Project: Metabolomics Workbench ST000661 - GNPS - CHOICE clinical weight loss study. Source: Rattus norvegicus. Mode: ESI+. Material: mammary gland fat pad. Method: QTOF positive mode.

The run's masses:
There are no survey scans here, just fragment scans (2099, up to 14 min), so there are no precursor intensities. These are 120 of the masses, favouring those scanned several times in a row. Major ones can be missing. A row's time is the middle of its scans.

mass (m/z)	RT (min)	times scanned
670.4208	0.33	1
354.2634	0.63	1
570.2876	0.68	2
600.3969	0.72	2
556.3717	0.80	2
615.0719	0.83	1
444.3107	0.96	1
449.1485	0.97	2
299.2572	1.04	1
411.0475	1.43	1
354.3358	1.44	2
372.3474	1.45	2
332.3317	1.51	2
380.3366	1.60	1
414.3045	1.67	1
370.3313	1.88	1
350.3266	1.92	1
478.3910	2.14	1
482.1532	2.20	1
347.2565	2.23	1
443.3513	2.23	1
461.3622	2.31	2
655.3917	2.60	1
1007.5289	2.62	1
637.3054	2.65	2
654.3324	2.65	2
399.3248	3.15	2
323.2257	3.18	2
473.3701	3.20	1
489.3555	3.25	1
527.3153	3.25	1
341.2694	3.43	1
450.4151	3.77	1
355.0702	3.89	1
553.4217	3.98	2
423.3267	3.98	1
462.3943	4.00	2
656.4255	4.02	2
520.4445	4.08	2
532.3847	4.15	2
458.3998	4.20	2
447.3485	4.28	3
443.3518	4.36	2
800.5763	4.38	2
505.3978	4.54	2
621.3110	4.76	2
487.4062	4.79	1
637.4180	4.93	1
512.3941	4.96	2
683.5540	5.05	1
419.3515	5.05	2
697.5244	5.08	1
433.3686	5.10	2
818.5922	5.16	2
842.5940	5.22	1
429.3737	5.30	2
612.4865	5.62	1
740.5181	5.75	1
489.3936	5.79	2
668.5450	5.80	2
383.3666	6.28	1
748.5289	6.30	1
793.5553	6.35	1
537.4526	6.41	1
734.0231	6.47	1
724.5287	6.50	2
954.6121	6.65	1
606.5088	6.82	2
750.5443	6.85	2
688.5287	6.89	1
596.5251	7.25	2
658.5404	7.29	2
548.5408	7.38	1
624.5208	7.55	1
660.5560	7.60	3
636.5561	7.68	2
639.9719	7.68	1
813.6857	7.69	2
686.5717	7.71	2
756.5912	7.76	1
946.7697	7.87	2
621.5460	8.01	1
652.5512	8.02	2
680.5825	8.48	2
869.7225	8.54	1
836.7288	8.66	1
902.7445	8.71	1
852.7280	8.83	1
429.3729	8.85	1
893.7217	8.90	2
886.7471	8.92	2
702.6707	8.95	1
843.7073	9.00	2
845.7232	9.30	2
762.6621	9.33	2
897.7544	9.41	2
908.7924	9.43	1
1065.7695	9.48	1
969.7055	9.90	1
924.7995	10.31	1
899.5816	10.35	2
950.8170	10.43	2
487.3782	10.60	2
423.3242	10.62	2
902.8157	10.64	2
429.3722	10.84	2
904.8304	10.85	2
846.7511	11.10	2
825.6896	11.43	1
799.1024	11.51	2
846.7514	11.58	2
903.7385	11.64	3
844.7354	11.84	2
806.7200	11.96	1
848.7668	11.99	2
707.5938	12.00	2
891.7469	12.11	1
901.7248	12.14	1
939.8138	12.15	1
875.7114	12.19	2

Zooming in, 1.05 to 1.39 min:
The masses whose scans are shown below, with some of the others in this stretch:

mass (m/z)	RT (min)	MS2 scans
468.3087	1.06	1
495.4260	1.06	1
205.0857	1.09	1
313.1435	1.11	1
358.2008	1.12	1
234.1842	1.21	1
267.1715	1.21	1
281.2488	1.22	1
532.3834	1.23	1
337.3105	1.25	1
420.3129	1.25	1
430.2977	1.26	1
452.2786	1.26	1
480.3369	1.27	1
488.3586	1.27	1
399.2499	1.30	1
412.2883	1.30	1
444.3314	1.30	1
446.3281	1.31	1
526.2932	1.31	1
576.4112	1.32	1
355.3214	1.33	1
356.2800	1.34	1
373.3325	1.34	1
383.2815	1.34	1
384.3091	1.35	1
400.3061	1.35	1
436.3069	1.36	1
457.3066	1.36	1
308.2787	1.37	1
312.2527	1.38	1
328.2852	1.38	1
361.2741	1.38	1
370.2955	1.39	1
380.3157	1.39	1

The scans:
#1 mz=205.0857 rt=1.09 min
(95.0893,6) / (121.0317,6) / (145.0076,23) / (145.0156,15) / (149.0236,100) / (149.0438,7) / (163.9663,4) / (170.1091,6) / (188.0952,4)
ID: The ion is C12H13O3+. (p = 0.91)

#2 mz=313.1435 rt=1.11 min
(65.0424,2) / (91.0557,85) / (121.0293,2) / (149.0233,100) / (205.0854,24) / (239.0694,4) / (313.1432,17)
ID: Tentatively Benzyl butyl phthalate, CCCCOC(=O)c1ccccc1C(=O)OCc1ccccc1 or a related isomer (C19H20O4, [M+H]+). (p = 0.50)

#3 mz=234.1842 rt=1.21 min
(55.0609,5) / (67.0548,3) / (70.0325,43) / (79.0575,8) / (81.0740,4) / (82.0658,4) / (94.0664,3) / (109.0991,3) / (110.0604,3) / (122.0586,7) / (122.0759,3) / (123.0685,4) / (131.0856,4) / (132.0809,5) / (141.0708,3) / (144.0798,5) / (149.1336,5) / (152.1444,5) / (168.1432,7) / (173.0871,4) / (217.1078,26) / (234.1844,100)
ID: Tentative composition C15H24NO+. A better scan would help confirm this.

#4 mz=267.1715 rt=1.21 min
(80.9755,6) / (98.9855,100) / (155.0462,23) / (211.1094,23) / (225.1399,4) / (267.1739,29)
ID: Mass differences fit C4H8 to 211.1094. Candidate ion formulas, none certain: C14H28KO2+, score 0.27. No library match.

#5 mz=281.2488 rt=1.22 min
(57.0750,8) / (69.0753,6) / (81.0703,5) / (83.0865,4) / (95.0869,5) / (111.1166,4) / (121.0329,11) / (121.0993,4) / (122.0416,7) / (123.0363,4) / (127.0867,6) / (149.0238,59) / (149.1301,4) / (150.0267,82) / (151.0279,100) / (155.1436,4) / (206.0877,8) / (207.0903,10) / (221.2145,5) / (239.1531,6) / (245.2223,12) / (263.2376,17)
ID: Mass differences fit H2O to 263.2376. Tentative composition C18H33O2+. A better scan would help confirm this. Much of the strong signal is not assigned to this ion.

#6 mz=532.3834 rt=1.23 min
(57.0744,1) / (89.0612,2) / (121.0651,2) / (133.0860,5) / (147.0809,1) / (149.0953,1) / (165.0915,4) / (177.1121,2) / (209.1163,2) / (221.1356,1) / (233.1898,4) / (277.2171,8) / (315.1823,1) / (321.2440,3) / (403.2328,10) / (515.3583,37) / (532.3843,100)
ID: Mass differences fit NH3 to 515.3583. Likely CC(C)(C)CC(C)(C)c1ccc(OCCOCCOCCOCCOCCOCCOCCO)cc1 (C28H50O8, [M+NH4]+). (p = 0.73). Likely class: Benzene and substituted derivatives.
Structure candidates for C28H50O8 [M+NH4]+, most likely first:
  CC(C)(C)CC(C)(C)c1ccc(OCCOCCOCCOCCOCCOCCOCCO)cc1 73%
  CCCCCC(C)(C)c1ccc(OCCOCCOCCOCCOCCOCCOCCO)cc1 3%
  other 24%

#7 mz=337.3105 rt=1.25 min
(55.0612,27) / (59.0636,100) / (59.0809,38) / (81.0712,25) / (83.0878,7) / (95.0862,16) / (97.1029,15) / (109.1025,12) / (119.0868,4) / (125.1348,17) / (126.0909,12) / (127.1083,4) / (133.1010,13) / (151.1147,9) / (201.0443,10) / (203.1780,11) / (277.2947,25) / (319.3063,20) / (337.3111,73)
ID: The ion is C22H41O2+. A better scan would help confirm this.

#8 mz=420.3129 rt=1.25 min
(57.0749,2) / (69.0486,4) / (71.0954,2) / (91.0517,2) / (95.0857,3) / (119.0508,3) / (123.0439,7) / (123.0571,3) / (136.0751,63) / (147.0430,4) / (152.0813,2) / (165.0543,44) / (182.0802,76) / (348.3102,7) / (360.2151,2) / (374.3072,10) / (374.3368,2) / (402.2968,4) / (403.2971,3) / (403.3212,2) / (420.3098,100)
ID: Neutral formula C25H41NO4 ([M+H]+); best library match Tyr-C16:0, SMILES CCCCCCCCCCCCCCCC(=O)NC(Cc1ccc(O)cc1)C(=O)O. Chain, branch and double-bond positions are not determined.

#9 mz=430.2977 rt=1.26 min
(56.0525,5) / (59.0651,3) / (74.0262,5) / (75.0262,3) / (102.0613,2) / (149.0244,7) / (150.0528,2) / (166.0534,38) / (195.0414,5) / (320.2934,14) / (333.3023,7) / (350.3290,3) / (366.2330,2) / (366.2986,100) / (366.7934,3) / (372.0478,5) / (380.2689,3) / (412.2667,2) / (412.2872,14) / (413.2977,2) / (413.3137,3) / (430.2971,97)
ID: C23H44NO4S+; most likely C23H43NO4S as [M+H]+. No structure assigned. (p = 0.94) Likely class: Carboxylic acids and derivatives.

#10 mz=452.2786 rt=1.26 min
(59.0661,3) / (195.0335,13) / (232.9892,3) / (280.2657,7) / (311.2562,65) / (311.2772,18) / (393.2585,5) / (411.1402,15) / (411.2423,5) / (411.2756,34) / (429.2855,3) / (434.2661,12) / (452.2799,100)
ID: Appears at about the same time as scan 9, and the two masses fit one molecule, C23H43NO4S, as [M+H]+ there and [M+Na]+ here. That would make the ion C23H43NNaO4S+.

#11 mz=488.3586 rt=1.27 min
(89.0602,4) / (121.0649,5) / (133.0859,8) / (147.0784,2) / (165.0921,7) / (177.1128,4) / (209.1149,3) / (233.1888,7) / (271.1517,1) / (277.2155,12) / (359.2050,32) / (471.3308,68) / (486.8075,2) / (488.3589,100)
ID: Mass differences fit NH3 to 471.3308. Likely CC(C)(C)CC(C)(C)c1ccc(OCCOCCOCCOCCOCCOCCO)cc1 (C26H46O7, [M+NH4]+). (p = 0.78). Likely class: Benzene and substituted derivatives.
Structure candidates for C26H46O7 [M+NH4]+, most likely first:
  CC(C)(C)CC(C)(C)c1ccc(OCCOCCOCCOCCOCCOCCO)cc1 78%
  other 22%

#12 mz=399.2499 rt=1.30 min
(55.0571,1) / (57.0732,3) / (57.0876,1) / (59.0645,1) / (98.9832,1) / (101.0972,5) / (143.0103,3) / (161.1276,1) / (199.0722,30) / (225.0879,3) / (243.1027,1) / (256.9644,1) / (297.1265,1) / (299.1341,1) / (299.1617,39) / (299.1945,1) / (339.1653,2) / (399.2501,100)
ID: Putatively Tri(butoxyethyl)phosphate (C18H39O7P, [M+H]+): CCCCOCCOP(=O)(OCCOCCCC)OCCOCCCC

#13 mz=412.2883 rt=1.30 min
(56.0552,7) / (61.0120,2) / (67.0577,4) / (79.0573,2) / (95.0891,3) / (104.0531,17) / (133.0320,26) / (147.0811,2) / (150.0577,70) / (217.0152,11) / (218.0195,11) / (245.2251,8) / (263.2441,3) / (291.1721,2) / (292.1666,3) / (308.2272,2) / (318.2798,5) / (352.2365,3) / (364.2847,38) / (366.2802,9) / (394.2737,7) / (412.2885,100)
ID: The ion is C23H42NO3S+. (p = 1.00)

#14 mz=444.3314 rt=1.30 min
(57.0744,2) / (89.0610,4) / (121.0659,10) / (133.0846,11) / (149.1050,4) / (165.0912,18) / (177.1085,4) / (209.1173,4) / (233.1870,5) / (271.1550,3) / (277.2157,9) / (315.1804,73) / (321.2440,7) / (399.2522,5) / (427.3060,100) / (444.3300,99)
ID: Mass differences fit NH3 to 427.3060. Likely CC(C)(C)CC(C)(C)c1ccc(OCCOCCOCCOCCOCCO)cc1 (C24H42O6, [M+NH4]+). (p = 0.77).
Structure candidates for C24H42O6 [M+NH4]+, most likely first:
  CC(C)(C)CC(C)(C)c1ccc(OCCOCCOCCOCCOCCO)cc1 77%
  other 23%

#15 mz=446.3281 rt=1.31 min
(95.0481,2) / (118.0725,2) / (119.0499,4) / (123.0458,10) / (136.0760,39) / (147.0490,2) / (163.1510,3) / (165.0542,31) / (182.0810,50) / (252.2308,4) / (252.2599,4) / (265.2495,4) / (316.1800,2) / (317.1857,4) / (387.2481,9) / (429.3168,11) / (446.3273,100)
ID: The ion is C27H44NO4+. (p = 1.00)

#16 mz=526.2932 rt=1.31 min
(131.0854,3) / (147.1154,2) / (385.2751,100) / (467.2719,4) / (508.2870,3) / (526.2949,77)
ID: lysophosphatidylethanolamine; LPE 22:6; C27H44NO7P; [M+H]+.

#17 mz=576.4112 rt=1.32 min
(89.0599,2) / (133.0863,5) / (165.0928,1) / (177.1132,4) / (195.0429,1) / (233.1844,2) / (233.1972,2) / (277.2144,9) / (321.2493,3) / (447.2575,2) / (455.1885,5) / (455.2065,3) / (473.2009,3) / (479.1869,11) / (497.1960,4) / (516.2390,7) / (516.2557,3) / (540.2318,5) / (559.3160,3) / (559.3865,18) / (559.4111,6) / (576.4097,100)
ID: Mass differences fit NH3 to 559.3865. Tentative composition C30H58NO9+.

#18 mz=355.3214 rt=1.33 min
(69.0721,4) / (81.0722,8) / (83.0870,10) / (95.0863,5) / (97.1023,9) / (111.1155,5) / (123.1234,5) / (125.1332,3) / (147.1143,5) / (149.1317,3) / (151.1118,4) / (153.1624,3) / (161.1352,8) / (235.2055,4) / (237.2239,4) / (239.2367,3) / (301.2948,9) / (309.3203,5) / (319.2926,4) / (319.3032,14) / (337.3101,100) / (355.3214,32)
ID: The ion is C22H43O3+. (p = 0.99)

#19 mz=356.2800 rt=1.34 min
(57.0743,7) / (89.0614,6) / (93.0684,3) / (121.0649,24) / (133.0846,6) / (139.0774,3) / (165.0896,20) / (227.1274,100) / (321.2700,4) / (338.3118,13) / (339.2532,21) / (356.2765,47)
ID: Mass differences fit NH3 to 339.2532. The ion is C20H38NO4+. A better scan would help confirm this. (p = 0.90)

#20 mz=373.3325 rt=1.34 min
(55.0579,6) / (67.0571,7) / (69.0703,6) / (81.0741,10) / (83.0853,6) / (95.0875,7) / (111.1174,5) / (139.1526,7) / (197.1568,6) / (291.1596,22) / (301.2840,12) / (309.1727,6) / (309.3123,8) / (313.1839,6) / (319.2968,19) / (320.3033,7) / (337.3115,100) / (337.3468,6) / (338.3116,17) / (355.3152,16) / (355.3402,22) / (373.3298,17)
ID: Mass differences fit 2 H2O to 337.3115. C22H45O4+; most likely C22H44O4 as [M+H]+. No structure assigned.

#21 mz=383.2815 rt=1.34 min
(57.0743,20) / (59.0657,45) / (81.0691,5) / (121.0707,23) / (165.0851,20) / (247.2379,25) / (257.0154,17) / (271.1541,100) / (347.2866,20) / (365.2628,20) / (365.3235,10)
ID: Tentative composition C22H39O5+. Another ion of the same compound would help confirm this.

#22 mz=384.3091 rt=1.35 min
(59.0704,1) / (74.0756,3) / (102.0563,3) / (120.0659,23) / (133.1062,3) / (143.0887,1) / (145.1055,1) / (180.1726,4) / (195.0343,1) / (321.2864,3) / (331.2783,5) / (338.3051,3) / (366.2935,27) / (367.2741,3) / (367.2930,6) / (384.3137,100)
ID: Mass differences fit CH2O2 to 338.3051. Tentative composition C22H42NO4+.

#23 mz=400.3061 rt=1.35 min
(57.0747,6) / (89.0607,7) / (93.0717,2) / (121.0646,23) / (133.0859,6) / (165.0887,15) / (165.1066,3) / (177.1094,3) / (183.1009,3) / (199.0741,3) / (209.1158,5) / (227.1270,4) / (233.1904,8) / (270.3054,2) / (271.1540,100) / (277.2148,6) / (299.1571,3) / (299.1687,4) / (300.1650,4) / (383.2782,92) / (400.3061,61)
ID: Mass differences fit NH3 to 383.2782. [M+NH4]+ of C22H38O5; best candidate, uncertain: Triton X-45(n=4), CC(C)(C)CC(C)(C)c1ccc(OCCOCCOCCOCCO)cc1. (p = 0.69). Likely class: Benzene and substituted derivatives.
Structure candidates for C22H38O5 [M+NH4]+, most likely first:
  Triton X-45(n=4), CC(C)(C)CC(C)(C)c1ccc(OCCOCCOCCOCCO)cc1 69%
  CCCCCC(C)(C)c1ccc(OCCOCCOCCOCCO)cc1 3%
  other 28%

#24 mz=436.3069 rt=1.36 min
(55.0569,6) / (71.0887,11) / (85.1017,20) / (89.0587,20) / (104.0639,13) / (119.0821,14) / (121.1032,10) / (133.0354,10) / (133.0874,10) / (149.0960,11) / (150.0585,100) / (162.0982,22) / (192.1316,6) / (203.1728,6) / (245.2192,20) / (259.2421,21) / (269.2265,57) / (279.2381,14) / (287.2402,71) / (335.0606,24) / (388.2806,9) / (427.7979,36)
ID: Tentative composition C25H42NO5+.

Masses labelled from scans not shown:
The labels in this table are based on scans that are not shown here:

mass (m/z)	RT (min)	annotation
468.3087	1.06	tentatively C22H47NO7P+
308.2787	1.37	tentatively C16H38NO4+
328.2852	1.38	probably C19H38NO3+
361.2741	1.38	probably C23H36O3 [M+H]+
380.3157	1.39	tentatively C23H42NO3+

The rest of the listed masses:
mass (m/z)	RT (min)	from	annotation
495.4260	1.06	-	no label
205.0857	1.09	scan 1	C12H13O3+
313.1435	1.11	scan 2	tentatively Benzyl butyl phthalate or an isomer, C19H20O4 [M+H]+, usually a lab contaminant
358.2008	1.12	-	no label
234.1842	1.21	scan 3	tentatively C15H24NO+
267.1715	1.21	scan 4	no label
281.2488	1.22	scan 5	tentatively C18H33O2+ (the spectrum may be mixed)
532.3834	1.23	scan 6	likely CC(C)(C)CC(C)(C)c1ccc(OCCOCCOCCOCCOCCOCCOCCO)cc1, C28H50O8 [M+NH4]+, usually a lab contaminant
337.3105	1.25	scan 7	probably C22H41O2+
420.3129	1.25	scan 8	putatively Tyr-C16:0 or an isomer, C25H41NO4 [M+H]+
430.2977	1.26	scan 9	probably C23H43NO4S [M+H]+
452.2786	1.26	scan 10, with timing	probably [M+Na]+ of the molecule that gives 430.2977 (C23H43NO4S)
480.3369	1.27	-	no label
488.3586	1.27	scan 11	likely CC(C)(C)CC(C)(C)c1ccc(OCCOCCOCCOCCOCCOCCO)cc1, C26H46O7 [M+NH4]+, usually a lab contaminant
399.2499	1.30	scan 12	putatively Tri(butoxyethyl)phosphate, C18H39O7P [M+H]+, usually a lab contaminant
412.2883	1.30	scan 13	C23H42NO3S+
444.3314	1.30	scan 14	likely CC(C)(C)CC(C)(C)c1ccc(OCCOCCOCCOCCOCCO)cc1, C24H42O6 [M+NH4]+, usually a lab contaminant
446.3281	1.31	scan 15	C27H44NO4+
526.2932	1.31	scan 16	LPE 22:6, C27H44NO7P [M+H]+
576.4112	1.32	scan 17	tentatively C30H58NO9+
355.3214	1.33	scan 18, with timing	probably [M+H-H2O]+ of the molecule that gives 373.3325 (C22H44O4)
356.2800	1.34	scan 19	probably C20H38NO4+, in a PEG-type series, so probably a contaminant
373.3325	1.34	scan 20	probably C22H44O4 [M+H]+
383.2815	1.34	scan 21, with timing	probably [M+H]+ of the molecule that gives 400.3061 (tentatively Triton X-45(n=4)), usually a lab contaminant
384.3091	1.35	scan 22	tentatively C22H42NO4+
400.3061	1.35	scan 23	tentatively Triton X-45(n=4), C22H38O5 [M+NH4]+, usually a lab contaminant
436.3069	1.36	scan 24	tentatively C25H42NO5+
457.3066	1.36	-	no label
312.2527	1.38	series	likely an ethoxylated polymer, in a series 44.026 Da apart in neutral mass
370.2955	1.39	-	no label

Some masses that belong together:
- At 1.26 min, 2 masses probably come from one molecule, C23H43NO4S: 430.2977 [M+H]+ and 452.2786 [M+Na]+.
- At 1.34 min, 2 masses probably come from one molecule, C22H44O4: 373.3325 [M+H]+ and 355.3214 [M+H-H2O]+.
- At 1.35 min, 2 masses probably come from one molecule, tentatively Triton X-45(n=4) (C22H38O5), usually a lab contaminant: 400.3061 [M+NH4]+ and 383.2815 [M+H]+.